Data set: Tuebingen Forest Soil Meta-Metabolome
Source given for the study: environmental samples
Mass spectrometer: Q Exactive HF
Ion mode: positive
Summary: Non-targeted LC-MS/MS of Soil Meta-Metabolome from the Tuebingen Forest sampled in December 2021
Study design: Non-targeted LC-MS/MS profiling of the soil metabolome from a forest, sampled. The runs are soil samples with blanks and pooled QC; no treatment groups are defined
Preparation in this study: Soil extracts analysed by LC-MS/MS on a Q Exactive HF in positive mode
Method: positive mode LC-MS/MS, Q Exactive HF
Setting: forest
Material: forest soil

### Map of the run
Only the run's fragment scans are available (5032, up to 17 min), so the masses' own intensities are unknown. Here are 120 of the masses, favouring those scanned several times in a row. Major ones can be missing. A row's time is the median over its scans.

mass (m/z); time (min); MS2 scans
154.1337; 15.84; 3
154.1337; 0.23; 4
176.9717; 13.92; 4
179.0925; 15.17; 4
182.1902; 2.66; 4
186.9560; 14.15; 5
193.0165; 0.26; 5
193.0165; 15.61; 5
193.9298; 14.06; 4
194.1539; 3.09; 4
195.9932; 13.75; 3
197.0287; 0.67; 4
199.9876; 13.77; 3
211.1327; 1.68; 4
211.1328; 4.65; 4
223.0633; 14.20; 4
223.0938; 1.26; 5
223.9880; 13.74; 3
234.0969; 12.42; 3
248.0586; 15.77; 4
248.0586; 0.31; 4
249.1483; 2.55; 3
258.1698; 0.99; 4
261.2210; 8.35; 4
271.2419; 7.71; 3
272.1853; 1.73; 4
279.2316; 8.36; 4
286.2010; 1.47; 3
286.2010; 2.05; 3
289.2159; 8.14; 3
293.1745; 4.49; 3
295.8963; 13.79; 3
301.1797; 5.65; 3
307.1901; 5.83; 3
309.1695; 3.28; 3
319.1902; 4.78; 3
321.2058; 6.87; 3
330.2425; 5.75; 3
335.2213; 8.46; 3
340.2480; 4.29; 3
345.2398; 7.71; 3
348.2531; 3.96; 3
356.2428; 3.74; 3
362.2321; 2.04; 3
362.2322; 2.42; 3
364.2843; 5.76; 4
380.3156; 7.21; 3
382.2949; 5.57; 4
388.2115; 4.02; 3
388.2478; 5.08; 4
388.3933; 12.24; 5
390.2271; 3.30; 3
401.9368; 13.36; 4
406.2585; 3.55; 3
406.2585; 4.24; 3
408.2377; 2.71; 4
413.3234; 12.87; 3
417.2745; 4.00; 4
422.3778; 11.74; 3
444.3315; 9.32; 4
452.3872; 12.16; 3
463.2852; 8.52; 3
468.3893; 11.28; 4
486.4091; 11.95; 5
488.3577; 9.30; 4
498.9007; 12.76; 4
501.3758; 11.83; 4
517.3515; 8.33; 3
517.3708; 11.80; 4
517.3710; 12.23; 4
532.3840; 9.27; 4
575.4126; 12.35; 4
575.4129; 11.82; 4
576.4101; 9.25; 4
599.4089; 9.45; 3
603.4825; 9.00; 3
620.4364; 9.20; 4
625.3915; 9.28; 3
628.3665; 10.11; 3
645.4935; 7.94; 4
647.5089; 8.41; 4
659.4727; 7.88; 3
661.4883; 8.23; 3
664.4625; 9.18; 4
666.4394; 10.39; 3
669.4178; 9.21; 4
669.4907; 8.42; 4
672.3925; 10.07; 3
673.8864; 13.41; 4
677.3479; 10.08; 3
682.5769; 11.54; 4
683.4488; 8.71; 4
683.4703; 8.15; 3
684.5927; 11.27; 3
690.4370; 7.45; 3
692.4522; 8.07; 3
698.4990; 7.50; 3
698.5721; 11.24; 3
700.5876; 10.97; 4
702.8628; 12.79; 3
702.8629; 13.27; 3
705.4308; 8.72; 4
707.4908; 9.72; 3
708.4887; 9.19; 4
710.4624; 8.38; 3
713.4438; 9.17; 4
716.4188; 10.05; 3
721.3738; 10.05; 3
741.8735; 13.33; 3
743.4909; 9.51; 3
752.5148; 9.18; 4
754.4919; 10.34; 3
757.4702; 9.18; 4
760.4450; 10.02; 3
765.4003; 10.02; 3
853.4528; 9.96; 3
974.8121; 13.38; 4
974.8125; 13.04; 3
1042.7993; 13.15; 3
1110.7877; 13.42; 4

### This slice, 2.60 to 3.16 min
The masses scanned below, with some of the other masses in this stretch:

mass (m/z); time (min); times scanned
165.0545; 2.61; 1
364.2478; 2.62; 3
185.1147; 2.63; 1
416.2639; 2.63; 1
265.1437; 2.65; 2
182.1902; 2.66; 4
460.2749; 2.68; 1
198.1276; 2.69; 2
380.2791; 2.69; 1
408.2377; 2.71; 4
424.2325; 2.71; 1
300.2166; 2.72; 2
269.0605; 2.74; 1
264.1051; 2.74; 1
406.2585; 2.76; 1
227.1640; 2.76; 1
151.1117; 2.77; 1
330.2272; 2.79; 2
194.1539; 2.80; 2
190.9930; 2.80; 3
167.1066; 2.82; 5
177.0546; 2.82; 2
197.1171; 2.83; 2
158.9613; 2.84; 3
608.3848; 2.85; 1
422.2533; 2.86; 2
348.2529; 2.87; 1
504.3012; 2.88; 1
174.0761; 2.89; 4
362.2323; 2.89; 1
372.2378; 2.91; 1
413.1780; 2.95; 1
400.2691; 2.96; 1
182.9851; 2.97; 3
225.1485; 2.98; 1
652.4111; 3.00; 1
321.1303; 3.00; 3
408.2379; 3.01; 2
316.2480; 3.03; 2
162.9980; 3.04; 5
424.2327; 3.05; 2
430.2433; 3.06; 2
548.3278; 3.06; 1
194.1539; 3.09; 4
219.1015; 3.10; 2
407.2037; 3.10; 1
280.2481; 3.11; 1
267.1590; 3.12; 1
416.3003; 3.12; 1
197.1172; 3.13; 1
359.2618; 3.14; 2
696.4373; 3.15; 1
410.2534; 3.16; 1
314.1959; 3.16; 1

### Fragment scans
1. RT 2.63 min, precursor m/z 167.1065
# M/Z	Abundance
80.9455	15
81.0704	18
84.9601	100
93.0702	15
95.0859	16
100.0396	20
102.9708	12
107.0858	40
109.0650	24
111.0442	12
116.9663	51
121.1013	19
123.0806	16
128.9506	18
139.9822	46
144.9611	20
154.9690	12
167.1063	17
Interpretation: Ion C10H15O2+, likely [M+H]+ of C10H14O2; structure open. Some main peaks are unassigned, so the spectrum may be mixed.

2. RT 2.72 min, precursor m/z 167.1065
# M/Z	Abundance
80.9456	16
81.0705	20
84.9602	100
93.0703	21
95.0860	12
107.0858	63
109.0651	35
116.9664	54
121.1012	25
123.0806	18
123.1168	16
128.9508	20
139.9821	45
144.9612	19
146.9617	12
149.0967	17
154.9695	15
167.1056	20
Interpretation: Ion C10H15O2+, likely [M+H]+ of C10H14O2; structure open. Some main peaks are unassigned, so the spectrum may be mixed.

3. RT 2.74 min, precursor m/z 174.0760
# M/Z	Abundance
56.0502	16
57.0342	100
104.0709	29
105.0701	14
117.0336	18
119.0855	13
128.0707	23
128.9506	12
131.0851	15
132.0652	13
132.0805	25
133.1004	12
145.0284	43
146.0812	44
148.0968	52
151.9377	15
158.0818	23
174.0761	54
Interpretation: Composition C7H12NO4+; not identified further.

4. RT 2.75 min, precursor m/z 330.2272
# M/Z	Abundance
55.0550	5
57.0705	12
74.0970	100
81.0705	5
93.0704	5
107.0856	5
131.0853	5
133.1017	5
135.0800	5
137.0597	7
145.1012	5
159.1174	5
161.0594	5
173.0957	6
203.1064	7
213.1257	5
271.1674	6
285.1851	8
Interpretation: Tentative composition C17H32NO5+.
Annotated peaks: 55.0550 C4H7+; 57.0705 C4H9+; 81.0705 C6H9+; 93.0704 C7H9+; 107.0856 C8H11+; 135.0800 C9H11O+; 137.0597 C8H9O2+; 161.0594 C10H9O2+; 173.0957 C12H13O+

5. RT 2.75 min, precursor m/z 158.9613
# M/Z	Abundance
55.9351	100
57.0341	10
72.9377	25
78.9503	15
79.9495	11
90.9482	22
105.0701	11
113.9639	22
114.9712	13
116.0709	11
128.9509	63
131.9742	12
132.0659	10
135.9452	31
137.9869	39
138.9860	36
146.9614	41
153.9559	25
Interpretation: Reads as salt cluster ion.

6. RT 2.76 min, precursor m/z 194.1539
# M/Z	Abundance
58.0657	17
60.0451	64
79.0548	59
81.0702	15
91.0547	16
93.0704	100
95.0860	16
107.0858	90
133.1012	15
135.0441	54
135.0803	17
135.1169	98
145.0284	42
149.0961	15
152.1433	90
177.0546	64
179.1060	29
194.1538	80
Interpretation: Ion C12H20NO+, likely [M+H]+ of C12H19NO; structure open.
Annotated peaks: 58.0657 C3H8N+ loss of C9H12O; 60.0451 C2H6NO+ loss of C10H14; 79.0548 C6H7+ loss of C6H13NO; 81.0702 C6H9+ loss of C6H11NO; 91.0547 C7H7+ loss of C5H13NO; 93.0704 C7H9+ loss of C5H11NO; 95.0860 C7H11+ loss of C5H9NO; 107.0858 C8H11+ loss of C4H9NO; 135.0803 C9H11O+ loss of C3H9N; 152.1433 C10H18N+ loss of C2H2O; 194.1538 precursor

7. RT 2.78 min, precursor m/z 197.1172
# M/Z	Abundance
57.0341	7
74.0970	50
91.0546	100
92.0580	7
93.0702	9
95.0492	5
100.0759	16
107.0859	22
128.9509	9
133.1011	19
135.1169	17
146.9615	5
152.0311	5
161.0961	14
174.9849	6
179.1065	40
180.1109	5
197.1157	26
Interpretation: Composition C11H17O3+; not identified further.
Annotated peaks: 57.0341 C3H5O+ loss of C8H12O2; 91.0546 C7H7+ loss of C4H10O3; 93.0702 C7H9+ loss of C4H8O3; 95.0492 C6H7O+ loss of C5H10O2; 107.0859 C8H11+ loss of C3H6O3; 161.0961 C11H13O+ loss of 2 H2O; 179.1065 C11H15O2+ loss of H2O; 197.1157 precursor

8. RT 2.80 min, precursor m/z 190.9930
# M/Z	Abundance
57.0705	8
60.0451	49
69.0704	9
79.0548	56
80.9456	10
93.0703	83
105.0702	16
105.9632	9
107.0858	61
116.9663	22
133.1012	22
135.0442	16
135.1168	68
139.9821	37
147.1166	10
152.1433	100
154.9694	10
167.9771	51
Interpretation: Reads as inorganic or metal-containing ion. A better scan would help confirm this.

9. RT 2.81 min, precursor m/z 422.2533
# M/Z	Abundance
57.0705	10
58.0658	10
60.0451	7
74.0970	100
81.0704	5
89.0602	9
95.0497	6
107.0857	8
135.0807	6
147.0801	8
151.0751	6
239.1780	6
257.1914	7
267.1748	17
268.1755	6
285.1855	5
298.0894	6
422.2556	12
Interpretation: Tentative composition C23H36NO6+.
Annotated peaks: 57.0705 C4H9+; 81.0704 C6H9+; 95.0497 C6H7O+; 107.0857 C8H11+; 135.0807 C9H11O+; 151.0751 C9H11O2+; 285.1855 C19H25O2+ loss of C4H11NO4; 422.2556 precursor

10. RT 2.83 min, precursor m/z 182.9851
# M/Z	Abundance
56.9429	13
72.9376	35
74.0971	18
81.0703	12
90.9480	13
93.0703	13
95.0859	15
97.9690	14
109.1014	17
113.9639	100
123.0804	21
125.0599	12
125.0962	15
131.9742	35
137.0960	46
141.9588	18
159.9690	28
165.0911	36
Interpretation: Likely iron adduct ion: FeC5H7N2O2+.

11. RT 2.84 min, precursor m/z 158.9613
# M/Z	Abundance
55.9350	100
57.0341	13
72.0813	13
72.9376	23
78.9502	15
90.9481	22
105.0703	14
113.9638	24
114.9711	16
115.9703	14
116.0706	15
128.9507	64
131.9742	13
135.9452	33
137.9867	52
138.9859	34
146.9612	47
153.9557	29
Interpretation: Reads as salt cluster ion.

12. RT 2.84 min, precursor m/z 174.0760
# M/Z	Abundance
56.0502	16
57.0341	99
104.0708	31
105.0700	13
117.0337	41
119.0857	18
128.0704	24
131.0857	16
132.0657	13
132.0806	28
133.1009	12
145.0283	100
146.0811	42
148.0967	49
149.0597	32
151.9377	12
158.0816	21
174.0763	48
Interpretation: Tentative composition C7H12NO4+.

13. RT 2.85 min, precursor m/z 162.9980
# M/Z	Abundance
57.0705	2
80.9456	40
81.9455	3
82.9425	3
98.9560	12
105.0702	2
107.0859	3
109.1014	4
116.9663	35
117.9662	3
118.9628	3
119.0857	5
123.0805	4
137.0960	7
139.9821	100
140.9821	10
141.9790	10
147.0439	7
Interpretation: Reads as inorganic or metal-containing ion.

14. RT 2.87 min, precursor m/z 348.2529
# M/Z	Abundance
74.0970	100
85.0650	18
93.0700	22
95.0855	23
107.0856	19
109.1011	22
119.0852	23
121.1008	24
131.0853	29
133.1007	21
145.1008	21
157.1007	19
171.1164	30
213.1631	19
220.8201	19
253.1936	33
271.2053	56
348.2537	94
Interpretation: Composition C21H34NO3+; not identified further.
Annotated peaks: 85.0650 C5H9O+; 93.0700 C7H9+; 95.0855 C7H11+; 107.0856 C8H11+; 109.1011 C8H13+; 119.0852 C9H11+; 213.1631 C16H21+ loss of C5H13NO3; 271.2053 C19H27O+ loss of C2H7NO2; 348.2537 precursor

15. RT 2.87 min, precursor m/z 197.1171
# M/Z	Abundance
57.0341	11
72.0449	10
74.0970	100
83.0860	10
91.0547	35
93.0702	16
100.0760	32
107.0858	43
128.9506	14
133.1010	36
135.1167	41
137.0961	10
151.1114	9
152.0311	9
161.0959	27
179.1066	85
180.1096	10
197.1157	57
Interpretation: Losses from the precursor: H2O to 179.1066, 2 H2O to 161.0959. Fragments with one fitting formula: 137.0961 C9H13O+, 107.0858 C8H11+, 93.0702 C7H9+, 91.0547 C7H7+, 83.0860 C6H11+, 74.0970 C4H12N+. No confident formula. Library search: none.

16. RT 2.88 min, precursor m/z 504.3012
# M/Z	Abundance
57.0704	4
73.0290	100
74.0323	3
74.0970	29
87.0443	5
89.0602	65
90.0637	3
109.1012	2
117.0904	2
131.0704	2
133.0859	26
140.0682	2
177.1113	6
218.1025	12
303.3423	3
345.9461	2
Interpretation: Composition C21H46NO12+; not identified further. Class: Carboxylic acids and derivatives.
Annotated peaks: 73.0290 C3H5O2+; 87.0443 C4H7O2+; 89.0602 C4H9O2+; 218.1025 C9H16NO5+

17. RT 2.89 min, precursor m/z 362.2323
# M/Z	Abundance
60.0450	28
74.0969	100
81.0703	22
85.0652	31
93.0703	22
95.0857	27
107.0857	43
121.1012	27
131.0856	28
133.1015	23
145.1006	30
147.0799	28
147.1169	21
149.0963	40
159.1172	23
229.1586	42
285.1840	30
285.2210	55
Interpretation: Composition C21H32NO4+; not identified further.
Annotated peaks: 60.0450 C2H6NO+; 74.0969 C4H12N+; 81.0703 C6H9+; 85.0652 C5H9O+; 93.0703 C7H9+; 95.0857 C7H11+; 107.0857 C8H11+; 229.1586 C16H21O+ loss of C5H11NO3; 285.2210 C20H29O+ loss of CH3NO3

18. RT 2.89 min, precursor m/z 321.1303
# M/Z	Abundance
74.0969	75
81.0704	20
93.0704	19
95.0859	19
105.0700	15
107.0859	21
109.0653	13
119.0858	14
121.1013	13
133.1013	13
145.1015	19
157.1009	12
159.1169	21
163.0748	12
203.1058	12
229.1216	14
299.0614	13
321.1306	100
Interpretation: Ion C15H22NaO6+, likely [M+Na]+ of C15H22O6; structure open.
Annotated peaks: 81.0704 C6H9+; 93.0704 C7H9+; 95.0859 C7H11+; 105.0700 C8H9+; 107.0859 C8H11+; 109.0653 C7H9O+; 119.0858 C9H11+; 163.0748 C10H11O2+ loss of C5H11NaO4; 229.1216 C15H17O2+; 321.1306 precursor

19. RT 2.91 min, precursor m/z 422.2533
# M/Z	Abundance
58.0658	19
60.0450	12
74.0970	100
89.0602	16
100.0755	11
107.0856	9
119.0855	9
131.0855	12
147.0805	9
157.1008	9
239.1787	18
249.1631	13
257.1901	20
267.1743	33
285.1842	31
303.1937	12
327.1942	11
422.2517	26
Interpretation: Composition C23H36NO6+; not identified further.
Annotated peaks: 107.0856 C8H11+; 119.0855 C9H11+; 257.1901 C18H25O+ loss of C5H11NO5; 422.2517 precursor

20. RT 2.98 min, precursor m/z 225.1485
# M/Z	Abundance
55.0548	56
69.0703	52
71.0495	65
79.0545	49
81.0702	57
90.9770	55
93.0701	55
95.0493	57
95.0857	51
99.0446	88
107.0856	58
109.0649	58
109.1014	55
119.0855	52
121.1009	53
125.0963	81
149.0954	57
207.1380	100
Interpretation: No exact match. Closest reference: FA 18:3;O2 ([M+H-H2O]+ 293.2111), shifted by -68.0626 (-C5H8). (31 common, 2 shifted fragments) That gives C13H21O3+. The link is tentative.
Annotated peaks: 55.0548 C4H7+ loss of C9H14O3; 69.0703 C5H9+ loss of C8H12O3; 71.0495 C4H7O+ loss of C9H14O2; 79.0545 C6H7+ loss of C7H14O3; 81.0702 C6H9+ loss of C7H12O3; 93.0701 C7H9+ loss of C6H12O3; 95.0493 C6H7O+ loss of C7H14O2; 95.0857 C7H11+ loss of C6H10O3; 107.0856 C8H11+ loss of C5H10O3; 109.0649 C7H9O+ loss of C6H12O2; 109.1014 C8H13+ loss of C5H8O3; 119.0855 C9H11+ loss of C4H10O3; 125.0963 C8H13O+ loss of C5H8O2; 207.1380 C13H19O2+ loss of H2O

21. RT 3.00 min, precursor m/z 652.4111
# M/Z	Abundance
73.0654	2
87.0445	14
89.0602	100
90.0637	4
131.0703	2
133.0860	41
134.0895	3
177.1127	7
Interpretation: [M+NH4]+ of C28H58O15. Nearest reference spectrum HO-PEG14-OH, OCCOCCOCCOCCOCCOCCOCCOCCOCCOCCOCCOCCOCCOCCO; the fit is partial, so an isomer is as likely.
Annotated peaks: 73.0654 C4H9O+; 87.0445 C4H7O2+; 89.0602 C4H9O2+; 131.0703 C6H11O3+; 177.1127 C8H17O4+

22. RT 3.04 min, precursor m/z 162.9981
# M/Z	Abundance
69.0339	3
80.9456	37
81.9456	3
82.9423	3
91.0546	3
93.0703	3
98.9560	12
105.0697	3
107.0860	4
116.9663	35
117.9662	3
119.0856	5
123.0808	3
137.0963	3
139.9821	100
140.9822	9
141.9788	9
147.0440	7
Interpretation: Reads as inorganic or metal-containing ion.

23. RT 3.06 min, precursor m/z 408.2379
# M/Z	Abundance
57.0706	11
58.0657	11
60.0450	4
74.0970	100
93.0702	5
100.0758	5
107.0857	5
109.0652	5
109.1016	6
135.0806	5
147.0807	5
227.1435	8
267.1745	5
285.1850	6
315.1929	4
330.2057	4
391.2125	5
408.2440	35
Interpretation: Composition C22H34NO6+; not identified further.
Annotated peaks: 57.0706 C4H9+; 58.0657 C3H8N+; 60.0450 C2H6NO+; 74.0970 C4H12N+; 93.0702 C7H9+; 100.0758 C5H10NO+; 107.0857 C8H11+; 109.0652 C7H9O+; 109.1016 C8H13+; 135.0806 C9H11O+; 227.1435 C16H19O+ loss of C6H15NO5; 267.1745 C19H23O+; 285.1850 C19H25O2+ loss of C3H9NO4; 391.2125 C22H31O6+ loss of NH3

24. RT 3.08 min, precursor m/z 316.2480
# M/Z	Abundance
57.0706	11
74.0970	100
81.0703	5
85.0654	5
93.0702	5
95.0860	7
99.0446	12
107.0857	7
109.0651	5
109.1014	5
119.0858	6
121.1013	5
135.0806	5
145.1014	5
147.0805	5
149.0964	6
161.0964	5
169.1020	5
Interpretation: Tentative composition C17H34NO4+.
Annotated peaks: 57.0706 C4H9+; 81.0703 C6H9+; 85.0654 C5H9O+; 93.0702 C7H9+; 95.0860 C7H11+; 99.0446 C5H7O2+; 107.0857 C8H11+; 109.0651 C7H9O+; 109.1014 C8H13+; 119.0858 C9H11+; 135.0806 C9H11O+; 161.0964 C11H13O+; 169.1020 C13H13+

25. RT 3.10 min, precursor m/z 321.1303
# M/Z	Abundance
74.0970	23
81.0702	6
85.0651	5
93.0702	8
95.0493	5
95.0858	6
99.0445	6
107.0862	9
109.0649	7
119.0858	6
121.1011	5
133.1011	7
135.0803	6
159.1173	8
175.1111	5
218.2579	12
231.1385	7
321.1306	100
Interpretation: Ion C15H22NaO6+, likely [M+Na]+ of C15H22O6; structure open. A better scan would help confirm this.
Annotated peaks: 81.0702 C6H9+; 85.0651 C5H9O+; 93.0702 C7H9+; 95.0493 C6H7O+; 95.0858 C7H11+; 99.0445 C5H7O2+; 107.0862 C8H11+; 109.0649 C7H9O+; 119.0858 C9H11+; 135.0803 C9H11O+ loss of C6H11NaO5; 175.1111 C12H15O+ loss of C3H7NaO5; 321.1306 precursor

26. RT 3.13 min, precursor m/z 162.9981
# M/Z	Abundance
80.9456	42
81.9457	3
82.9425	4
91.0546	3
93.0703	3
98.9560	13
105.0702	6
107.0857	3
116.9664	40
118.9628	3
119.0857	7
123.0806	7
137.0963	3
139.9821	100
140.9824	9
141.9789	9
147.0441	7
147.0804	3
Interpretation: Reads as inorganic or metal-containing ion.

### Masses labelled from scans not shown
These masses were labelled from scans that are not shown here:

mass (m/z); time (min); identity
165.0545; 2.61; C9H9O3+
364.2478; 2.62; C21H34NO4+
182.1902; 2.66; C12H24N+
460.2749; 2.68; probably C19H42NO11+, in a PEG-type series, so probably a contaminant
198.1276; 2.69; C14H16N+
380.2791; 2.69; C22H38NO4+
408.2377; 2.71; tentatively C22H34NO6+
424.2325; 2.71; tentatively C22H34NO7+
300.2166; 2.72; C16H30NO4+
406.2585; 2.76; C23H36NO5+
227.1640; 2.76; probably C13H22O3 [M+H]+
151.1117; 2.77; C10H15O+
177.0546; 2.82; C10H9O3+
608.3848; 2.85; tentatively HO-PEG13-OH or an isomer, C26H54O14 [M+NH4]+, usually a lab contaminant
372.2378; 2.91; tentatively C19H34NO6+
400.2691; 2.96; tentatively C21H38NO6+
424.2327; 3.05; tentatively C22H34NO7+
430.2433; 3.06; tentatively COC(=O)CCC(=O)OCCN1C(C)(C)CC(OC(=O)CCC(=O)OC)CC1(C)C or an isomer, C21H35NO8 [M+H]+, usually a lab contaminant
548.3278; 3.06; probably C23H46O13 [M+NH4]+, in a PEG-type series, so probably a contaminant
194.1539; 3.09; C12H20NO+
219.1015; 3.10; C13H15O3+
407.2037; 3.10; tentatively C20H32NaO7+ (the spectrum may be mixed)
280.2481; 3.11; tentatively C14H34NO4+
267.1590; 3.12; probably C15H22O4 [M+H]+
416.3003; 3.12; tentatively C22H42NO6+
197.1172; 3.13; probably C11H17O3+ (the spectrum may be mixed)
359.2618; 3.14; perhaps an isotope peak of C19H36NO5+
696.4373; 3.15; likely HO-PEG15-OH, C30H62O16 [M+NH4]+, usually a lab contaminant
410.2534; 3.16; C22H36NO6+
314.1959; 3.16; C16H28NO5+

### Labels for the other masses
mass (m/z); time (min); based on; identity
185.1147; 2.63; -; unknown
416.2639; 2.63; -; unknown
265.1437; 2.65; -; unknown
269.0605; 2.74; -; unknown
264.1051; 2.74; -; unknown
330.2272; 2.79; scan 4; tentatively C17H32NO5+
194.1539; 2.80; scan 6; probably C12H19NO [M+H]+
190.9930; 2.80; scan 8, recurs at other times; probably an inorganic or metal-containing ion (perhaps background, or a peak's tail)
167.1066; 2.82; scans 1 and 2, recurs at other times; probably C10H14O2 [M+H]+ (the spectrum may be mixed) (perhaps background, or a peak's tail)
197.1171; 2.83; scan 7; C11H17O3+
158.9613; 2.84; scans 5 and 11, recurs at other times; probably a salt cluster ion (perhaps background, or a peak's tail)
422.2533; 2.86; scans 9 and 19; tentatively C23H36NO6+
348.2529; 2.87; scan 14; C21H34NO3+
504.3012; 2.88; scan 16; C21H46NO12+, in a PEG-type series, so probably a contaminant
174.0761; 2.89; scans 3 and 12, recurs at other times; probably C7H12NO4+ (perhaps background, or a peak's tail)
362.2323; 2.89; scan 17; C21H32NO4+
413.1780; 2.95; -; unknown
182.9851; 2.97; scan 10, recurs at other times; probably an iron adduct ion (perhaps background, or a peak's tail)
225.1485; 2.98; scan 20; C13H21O3+
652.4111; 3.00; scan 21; tentatively HO-PEG14-OH or an isomer, C28H58O15 [M+NH4]+, usually a lab contaminant
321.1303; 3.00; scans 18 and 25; probably C15H22O6 [M+Na]+
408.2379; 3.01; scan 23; C22H34NO6+
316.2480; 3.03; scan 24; tentatively C17H34NO4+
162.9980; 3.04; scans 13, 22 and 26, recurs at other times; probably an inorganic or metal-containing ion (perhaps background, or a peak's tail)